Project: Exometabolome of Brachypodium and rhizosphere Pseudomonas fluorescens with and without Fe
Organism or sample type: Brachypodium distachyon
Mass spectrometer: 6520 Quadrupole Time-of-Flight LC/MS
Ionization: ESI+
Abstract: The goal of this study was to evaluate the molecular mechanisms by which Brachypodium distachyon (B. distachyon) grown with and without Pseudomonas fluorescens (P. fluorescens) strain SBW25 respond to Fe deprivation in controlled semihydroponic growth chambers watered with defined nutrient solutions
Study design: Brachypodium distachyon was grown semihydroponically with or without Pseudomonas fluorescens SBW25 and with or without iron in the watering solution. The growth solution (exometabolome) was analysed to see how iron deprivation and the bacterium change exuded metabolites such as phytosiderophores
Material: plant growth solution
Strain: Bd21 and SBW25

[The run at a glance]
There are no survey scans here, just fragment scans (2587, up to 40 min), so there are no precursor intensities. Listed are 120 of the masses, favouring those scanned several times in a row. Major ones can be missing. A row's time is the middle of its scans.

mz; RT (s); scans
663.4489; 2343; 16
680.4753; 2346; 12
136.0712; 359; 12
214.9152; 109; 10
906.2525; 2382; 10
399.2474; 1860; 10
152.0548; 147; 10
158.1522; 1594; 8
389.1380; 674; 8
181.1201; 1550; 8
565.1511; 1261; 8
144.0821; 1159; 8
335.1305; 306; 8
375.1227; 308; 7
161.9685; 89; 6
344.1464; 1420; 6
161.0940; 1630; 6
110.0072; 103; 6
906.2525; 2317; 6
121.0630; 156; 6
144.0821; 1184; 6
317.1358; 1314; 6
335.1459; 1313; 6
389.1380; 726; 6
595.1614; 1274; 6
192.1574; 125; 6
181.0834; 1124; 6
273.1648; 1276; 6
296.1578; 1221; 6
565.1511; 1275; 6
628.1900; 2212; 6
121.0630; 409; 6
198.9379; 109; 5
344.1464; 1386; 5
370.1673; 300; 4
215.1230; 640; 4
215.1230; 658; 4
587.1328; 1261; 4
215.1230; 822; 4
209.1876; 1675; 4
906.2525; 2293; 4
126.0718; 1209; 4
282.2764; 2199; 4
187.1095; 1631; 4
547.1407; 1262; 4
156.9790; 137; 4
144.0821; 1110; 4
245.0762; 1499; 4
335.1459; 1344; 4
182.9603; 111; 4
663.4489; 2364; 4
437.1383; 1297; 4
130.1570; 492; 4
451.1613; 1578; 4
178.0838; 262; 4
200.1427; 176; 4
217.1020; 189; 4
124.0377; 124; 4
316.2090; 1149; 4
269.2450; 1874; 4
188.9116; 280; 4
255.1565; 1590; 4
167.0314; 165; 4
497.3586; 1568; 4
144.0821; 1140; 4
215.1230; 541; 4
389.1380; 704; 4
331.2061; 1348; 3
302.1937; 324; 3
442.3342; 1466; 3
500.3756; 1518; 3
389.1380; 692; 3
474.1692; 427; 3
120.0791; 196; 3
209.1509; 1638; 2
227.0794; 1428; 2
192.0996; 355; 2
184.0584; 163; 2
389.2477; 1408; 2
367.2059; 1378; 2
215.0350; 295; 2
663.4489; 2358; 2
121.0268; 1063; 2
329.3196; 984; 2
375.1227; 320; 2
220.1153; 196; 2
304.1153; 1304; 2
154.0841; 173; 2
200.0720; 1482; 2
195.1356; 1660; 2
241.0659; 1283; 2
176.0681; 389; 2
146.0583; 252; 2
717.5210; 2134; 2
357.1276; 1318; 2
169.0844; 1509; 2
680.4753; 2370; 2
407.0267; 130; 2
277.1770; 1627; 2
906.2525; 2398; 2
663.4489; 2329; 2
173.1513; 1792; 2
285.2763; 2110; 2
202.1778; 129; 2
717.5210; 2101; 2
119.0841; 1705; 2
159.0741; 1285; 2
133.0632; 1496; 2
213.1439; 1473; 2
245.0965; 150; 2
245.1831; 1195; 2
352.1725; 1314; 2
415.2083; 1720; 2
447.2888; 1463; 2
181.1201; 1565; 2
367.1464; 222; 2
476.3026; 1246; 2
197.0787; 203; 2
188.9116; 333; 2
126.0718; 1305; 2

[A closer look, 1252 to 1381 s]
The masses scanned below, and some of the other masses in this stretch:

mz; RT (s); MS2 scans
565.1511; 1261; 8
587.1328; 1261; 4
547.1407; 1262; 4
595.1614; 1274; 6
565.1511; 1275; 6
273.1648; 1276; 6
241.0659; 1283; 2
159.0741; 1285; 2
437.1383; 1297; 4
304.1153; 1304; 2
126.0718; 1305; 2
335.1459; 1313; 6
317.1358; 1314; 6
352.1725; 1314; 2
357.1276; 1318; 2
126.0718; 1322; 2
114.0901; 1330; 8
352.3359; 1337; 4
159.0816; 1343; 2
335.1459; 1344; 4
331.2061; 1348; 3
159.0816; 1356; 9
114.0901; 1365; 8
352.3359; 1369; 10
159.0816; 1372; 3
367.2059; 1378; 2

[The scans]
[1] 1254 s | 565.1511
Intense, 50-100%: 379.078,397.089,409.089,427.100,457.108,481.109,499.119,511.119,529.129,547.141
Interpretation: C26H28O14, [M+H]+: Isoschaftoside or an isomer (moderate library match). O=c1cc(-c2ccc(O)cc2)oc2c(C3OC(CO)C(O)C(O)C3O)c(O)c(C3OCC(O)C(O)C3O)c(O)c12 The isomer Schaftoside (O=c1cc(-c2ccc(O)cc2)oc2c(C3OCC(O)C(O)C3O)c(O)c(C3OC(CO)C(O)C(O)C3O)c(O)c12) fits about as well.
Annotated peaks: m/z 397.089 C21H17O8+; m/z 427.100 C22H19O9+; m/z 457.108 C23H21O10+; m/z 481.109 C25H21O10+; m/z 499.119 C25H23O11+; m/z 511.119 C26H23O11+ loss of 3 H2O; m/z 529.129 C26H25O12+ loss of 2 H2O; m/z 547.141 C26H27O13+ loss of H2O

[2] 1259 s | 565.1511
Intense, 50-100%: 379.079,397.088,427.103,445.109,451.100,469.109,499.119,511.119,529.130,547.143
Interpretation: [M+H]+ of C26H28O14: Isoschaftoside, O=c1cc(-c2ccc(O)cc2)oc2c(C3OC(CO)C(O)C(O)C3O)c(O)c(C3OCC(O)C(O)C3O)c(O)c12, or an isomer much like it. (p = 0.99).
Annotated peaks: m/z 397.088 C21H17O8+; m/z 427.103 C15H23O14+; m/z 445.109 C22H21O10+; m/z 451.100 C24H19O9+; m/z 469.109 C24H21O10+; m/z 499.119 C25H23O11+; m/z 511.119 C26H23O11+ loss of 3 H2O; m/z 529.130 C26H25O12+ loss of 2 H2O; m/z 547.143 C26H27O13+ loss of H2O

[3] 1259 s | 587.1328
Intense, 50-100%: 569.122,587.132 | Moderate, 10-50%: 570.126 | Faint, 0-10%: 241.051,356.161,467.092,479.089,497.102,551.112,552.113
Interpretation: Appears at about the same time as scan 2, and together they fit one molecule, C26H28O14, as [M+H]+ there and [M+Na]+ here. [M+Na]+ of C26H28O14: Isoschaftoside, O=c1cc(-c2ccc(O)cc2)oc2c(C3OC(CO)C(O)C(O)C3O)c(O)c(C3OCC(O)C(O)C3O)c(O)c12, or an isomer much like it. (p = 0.93).
Annotated peaks: m/z 479.089 C23H20NaO10+; m/z 569.122 C26H26NaO13+ loss of H2O; m/z 587.132 C26H28NaO14+ (precursor)

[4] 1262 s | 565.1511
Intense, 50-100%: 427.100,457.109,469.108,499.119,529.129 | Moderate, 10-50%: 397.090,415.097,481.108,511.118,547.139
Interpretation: [M+H]+ of C26H28O14: Isoschaftoside, O=c1cc(-c2ccc(O)cc2)oc2c(C3OC(CO)C(O)C(O)C3O)c(O)c(C3OCC(O)C(O)C3O)c(O)c12, or an isomer much like it. (p = 0.97).
Annotated peaks: m/z 397.090 C21H17O8+; m/z 415.097 C21H19O9+; m/z 427.100 C22H19O9+; m/z 457.109 C23H21O10+; m/z 469.108 C24H21O10+; m/z 481.108 C25H21O10+; m/z 499.119 C25H23O11+; m/z 511.118 C26H23O11+ loss of 3 H2O; m/z 529.129 C26H25O12+ loss of 2 H2O; m/z 547.139 C26H27O13+ loss of H2O

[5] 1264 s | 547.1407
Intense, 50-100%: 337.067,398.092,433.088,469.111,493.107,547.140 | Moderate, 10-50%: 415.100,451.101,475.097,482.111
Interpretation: Comes out with scan 2, and the two masses fit one molecule, C26H28O14, as [M+H]+ there and [M+H-H2O]+ here. That would make the ion C26H27O13+.

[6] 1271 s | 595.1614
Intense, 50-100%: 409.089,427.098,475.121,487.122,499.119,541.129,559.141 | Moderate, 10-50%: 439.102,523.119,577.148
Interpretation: Ion formula C27H31O15+; adduct and structure open. (p = 1.00).
Annotated peaks: m/z 427.098 C22H19O9+; m/z 475.121 C23H23O11+; m/z 487.122 C24H23O11+; m/z 499.119 C25H23O11+; m/z 523.119 C27H23O11+; m/z 541.129 C27H25O12+ loss of 3 H2O; m/z 559.141 C27H27O13+ loss of 2 H2O; m/z 577.148 C27H29O14+ loss of H2O

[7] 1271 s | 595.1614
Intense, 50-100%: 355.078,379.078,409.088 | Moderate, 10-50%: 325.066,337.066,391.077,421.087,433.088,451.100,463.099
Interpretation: Ion formula C27H31O15+; adduct and structure open.

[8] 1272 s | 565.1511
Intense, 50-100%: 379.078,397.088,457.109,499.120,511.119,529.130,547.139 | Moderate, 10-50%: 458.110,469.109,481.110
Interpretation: [M+H]+ of C26H28O14: Isoschaftoside, O=c1cc(-c2ccc(O)cc2)oc2c(C3OC(CO)C(O)C(O)C3O)c(O)c(C3OCC(O)C(O)C3O)c(O)c12, or an isomer much like it. (p = 0.94).
Annotated peaks: m/z 397.088 C21H17O8+; m/z 457.109 C23H21O10+; m/z 469.109 C24H21O10+; m/z 481.110 C25H21O10+; m/z 499.120 C25H23O11+; m/z 511.119 C26H23O11+ loss of 3 H2O; m/z 529.130 C26H25O12+ loss of 2 H2O; m/z 547.139 C26H27O13+ loss of H2O

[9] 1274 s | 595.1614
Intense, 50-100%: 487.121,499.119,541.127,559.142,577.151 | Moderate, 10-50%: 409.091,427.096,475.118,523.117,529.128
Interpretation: Ion formula C27H31O15+; adduct and structure open. (p = 1.00).
Annotated peaks: m/z 427.096 C22H19O9+; m/z 475.118 C23H23O11+; m/z 487.121 C24H23O11+; m/z 499.119 C25H23O11+; m/z 523.117 C27H23O11+; m/z 529.128 C26H25O12+; m/z 541.127 C27H25O12+ loss of 3 H2O; m/z 559.142 C27H27O13+ loss of 2 H2O; m/z 577.151 C27H29O14+ loss of H2O

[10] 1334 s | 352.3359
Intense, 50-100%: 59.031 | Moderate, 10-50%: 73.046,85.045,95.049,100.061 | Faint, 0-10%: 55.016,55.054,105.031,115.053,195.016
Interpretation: Low-mass fragments fit 115.053 C9H7+, 95.049 C6H7O+, 55.054 C4H7+, 55.016 C3H3O+. Formula: undetermined. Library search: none.

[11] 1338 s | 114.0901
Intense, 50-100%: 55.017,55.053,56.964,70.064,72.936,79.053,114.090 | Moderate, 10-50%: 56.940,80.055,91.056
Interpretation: Likely formula C6H11NO ([M+H]+, ion C6H12NO+).

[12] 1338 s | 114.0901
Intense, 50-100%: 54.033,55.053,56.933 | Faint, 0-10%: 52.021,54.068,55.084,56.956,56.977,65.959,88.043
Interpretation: Best ion formula, uncertain: C6H12NO+. (p = 0.65).
Candidates for C6H11NO [M+H]+, with the chance of each: 1-pyrrolidin-1-ylethenol, C=C(O)N1CCCC1 0.09; 2-(methoxymethyl)butanenitrile, CCC(C#N)COC 0.03; other 0.88
Annotated peaks: m/z 54.033 C3H4N+ loss of C3H8O; m/z 55.053 C4H7+ loss of C2H5NO

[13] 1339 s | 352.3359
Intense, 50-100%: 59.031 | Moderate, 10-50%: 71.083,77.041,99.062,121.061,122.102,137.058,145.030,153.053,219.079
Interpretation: Formula: undetermined. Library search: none.

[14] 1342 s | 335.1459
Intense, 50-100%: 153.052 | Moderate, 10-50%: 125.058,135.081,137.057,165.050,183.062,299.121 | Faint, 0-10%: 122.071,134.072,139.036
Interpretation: Likely formula C18H22O6 ([M+H]+, ion C18H23O6+). Much of the strong signal is not assigned to this ion.

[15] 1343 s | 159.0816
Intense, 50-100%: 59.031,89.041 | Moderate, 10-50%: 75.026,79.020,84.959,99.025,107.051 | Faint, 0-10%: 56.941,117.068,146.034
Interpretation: Formula: undetermined. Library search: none.

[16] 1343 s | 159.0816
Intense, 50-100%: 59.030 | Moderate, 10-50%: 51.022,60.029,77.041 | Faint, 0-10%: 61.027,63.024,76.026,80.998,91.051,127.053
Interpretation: Low-mass fragments fit 127.053 C10H7+. Formula: undetermined. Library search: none.

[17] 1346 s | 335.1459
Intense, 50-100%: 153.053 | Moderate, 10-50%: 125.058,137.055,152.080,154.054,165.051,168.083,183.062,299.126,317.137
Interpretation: Likely formula C18H22O6 ([M+H]+, ion C18H23O6+). Much of the strong signal is not assigned to this ion.

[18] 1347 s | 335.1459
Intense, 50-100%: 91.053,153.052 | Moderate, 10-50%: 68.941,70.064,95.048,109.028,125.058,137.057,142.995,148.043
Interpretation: Low-mass fragments fit 109.028 C6H5O2+, 91.053 C7H7+, 70.064 C4H8N+. Formula: undetermined. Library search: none.

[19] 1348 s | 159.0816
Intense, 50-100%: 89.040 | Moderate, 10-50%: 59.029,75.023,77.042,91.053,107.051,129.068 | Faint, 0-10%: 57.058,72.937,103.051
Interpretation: Formula: undetermined. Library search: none.

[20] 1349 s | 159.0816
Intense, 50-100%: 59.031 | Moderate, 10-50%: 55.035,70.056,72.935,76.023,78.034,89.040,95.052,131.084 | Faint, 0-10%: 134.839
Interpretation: Formula: undetermined. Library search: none.

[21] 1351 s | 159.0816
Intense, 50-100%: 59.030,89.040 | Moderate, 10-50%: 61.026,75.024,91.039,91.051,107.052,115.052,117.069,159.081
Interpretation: Low-mass fragments fit 117.069 C9H9+. Formula: undetermined. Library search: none.

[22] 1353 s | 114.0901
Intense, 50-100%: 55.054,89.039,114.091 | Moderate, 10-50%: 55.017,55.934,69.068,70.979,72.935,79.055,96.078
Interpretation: Ion formula C6H12NO+; adduct and structure open. A better scan would help confirm this.

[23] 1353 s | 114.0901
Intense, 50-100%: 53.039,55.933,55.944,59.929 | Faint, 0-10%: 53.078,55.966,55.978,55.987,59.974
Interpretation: Best ion formula, uncertain: C6H12NO+. Much of the strong signal is not assigned to this ion.

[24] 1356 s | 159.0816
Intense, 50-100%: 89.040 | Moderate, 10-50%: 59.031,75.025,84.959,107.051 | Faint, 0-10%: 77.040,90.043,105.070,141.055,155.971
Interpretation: Tentative formulas, best first: C8H15OS+, score 0.31. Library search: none.

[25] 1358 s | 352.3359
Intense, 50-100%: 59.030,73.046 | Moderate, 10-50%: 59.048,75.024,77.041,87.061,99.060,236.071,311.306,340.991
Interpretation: Low-mass fragments fit 59.048 C3H7O+. Formula: undetermined. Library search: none.

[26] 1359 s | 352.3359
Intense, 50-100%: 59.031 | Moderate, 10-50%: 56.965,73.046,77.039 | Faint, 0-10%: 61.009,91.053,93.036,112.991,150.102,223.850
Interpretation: Low-mass fragments fit 91.053 C7H7+. Formula: undetermined. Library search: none.

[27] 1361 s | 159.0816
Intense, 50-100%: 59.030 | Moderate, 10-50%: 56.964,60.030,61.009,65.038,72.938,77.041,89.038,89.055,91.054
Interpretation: Low-mass fragments fit 91.054 C7H7+, 89.038 C7H5+. Formula: undetermined. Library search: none.

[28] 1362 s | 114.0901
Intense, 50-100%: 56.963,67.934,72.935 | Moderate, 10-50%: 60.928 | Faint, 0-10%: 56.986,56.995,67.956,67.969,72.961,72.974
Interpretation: Best ion formula, uncertain: C6H12NO+. A better scan would help confirm this. Much of the strong signal is not assigned to this ion.

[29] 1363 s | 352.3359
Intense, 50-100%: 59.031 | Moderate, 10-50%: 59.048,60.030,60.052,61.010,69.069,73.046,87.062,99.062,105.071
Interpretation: Low-mass fragments fit 69.069 C5H9+, 59.048 C3H7O+. Formula: undetermined. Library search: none.

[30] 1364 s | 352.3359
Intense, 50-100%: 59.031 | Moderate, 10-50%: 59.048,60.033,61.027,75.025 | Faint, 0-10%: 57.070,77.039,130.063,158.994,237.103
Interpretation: Low-mass fragments fit 59.048 C3H7O+, 57.070 C4H9+. Formula: undetermined. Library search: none.

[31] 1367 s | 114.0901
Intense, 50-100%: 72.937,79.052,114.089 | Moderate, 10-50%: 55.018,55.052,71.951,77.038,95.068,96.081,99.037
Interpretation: Best ion formula, uncertain: C6H12NO+. Much of the strong signal is not assigned to this ion.

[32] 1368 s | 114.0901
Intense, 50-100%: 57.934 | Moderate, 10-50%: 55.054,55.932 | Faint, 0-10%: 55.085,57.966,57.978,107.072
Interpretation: Ion formula C6H12NO+; adduct and structure open. A better scan would help confirm this. Much of the strong signal is not assigned to this ion.

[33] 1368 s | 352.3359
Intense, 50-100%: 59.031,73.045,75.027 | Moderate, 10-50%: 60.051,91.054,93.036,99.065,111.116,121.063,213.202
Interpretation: Low-mass fragments fit 111.116 C8H15+, 91.054 C7H7+. Formula: undetermined. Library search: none.

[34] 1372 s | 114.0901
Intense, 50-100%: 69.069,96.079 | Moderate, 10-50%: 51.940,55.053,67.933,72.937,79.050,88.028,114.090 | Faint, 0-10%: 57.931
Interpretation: Ion formula C6H12NO+; adduct and structure open. A better scan would help confirm this. (p = 0.95).
Candidates for C6H11NO [M+H]+, with the chance of each: Caprolactam, OC1=NCCCCC1 0.14; other 0.86
Annotated peaks: m/z 55.053 C4H7+ loss of C2H5NO; m/z 69.069 C5H9+ loss of CH3NO; m/z 96.079 C6H10N+ loss of H2O; m/z 114.090 C6H12NO+ (precursor)

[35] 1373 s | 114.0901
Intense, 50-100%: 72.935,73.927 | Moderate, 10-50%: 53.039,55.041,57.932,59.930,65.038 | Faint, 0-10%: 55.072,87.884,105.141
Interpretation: Likely formula C6H11NO ([M+H]+, ion C6H12NO+). Much of the strong signal is not assigned to this ion.

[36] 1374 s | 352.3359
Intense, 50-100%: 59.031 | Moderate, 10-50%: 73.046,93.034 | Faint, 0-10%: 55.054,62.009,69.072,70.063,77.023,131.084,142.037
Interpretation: Low-mass fragments fit 131.084 C10H11+, 77.023 C2H5O3+, 55.054 C4H7+. Formula: undetermined. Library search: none.

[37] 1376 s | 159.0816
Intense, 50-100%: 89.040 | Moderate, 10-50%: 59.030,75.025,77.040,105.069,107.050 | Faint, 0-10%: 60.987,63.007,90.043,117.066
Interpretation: Tentative formulas, best first: C8H15OS+, score 0.32. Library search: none.

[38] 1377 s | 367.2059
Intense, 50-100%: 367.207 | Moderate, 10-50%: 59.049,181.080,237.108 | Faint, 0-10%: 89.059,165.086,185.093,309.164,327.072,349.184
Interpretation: Low-mass fragments fit 89.059 C4H9O2+, 59.049 C3H7O+. Formula: undetermined. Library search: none.

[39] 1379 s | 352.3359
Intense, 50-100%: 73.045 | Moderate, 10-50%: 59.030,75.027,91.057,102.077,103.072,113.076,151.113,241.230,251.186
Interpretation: Formula: undetermined. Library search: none.

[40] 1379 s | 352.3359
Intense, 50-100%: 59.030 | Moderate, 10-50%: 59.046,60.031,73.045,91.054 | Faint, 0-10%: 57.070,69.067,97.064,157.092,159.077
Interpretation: Low-mass fragments fit 91.054 C7H7+, 57.070 C4H9+. Formula: undetermined. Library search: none.

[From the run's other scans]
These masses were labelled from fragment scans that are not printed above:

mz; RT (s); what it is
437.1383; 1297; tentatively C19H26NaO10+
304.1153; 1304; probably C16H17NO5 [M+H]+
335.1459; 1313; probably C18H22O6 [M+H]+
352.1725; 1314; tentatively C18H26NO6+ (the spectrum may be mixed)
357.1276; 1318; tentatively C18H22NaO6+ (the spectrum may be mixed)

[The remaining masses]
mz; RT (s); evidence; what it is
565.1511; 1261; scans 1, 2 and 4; Isoschaftoside or an isomer, C26H28O14 [M+H]+
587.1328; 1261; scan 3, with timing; probably [M+Na]+ of the molecule that gives 565.1511 (Isoschaftoside or an isomer)
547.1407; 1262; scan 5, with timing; probably [M+H-H2O]+ of the molecule that gives 565.1511 (Isoschaftoside or an isomer)
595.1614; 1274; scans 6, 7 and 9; C27H31O15+
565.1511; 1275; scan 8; Isoschaftoside or an isomer, C26H28O14 [M+H]+
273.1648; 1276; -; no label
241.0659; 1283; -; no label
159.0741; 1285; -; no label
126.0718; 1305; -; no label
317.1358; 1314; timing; probably [M+H-H2O]+ of the molecule that gives 335.1459 (C18H22O6)
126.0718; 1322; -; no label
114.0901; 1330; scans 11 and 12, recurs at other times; probably C6H11NO [M+H]+ (perhaps background, or a peak's tail)
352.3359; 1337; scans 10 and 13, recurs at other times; no label (perhaps background, or a peak's tail)
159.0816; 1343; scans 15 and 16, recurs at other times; no label (perhaps background, or a peak's tail)
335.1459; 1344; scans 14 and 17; probably C18H22O6 [M+H]+ (the spectrum may be mixed)
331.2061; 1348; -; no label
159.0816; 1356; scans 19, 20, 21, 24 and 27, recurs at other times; no label (perhaps background, or a peak's tail)
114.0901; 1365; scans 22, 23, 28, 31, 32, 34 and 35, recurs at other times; probably C6H11NO [M+H]+ (the spectrum may be mixed) (perhaps background, or a peak's tail)
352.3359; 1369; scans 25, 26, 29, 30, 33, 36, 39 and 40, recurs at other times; no label (perhaps background, or a peak's tail)
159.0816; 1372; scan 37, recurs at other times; no label (perhaps background, or a peak's tail)
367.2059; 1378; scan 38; no label

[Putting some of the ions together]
- At 1261 s, 3 masses probably come from one molecule, Isoschaftoside or an isomer (C26H28O14): 565.1511 [M+H]+, 587.1328 [M+Na]+ and 547.1407 [M+H-H2O]+.
- At 1313 s, 2 masses probably come from one molecule, C18H22O6: 335.1459 [M+H]+ and 317.1358 [M+H-H2O]+.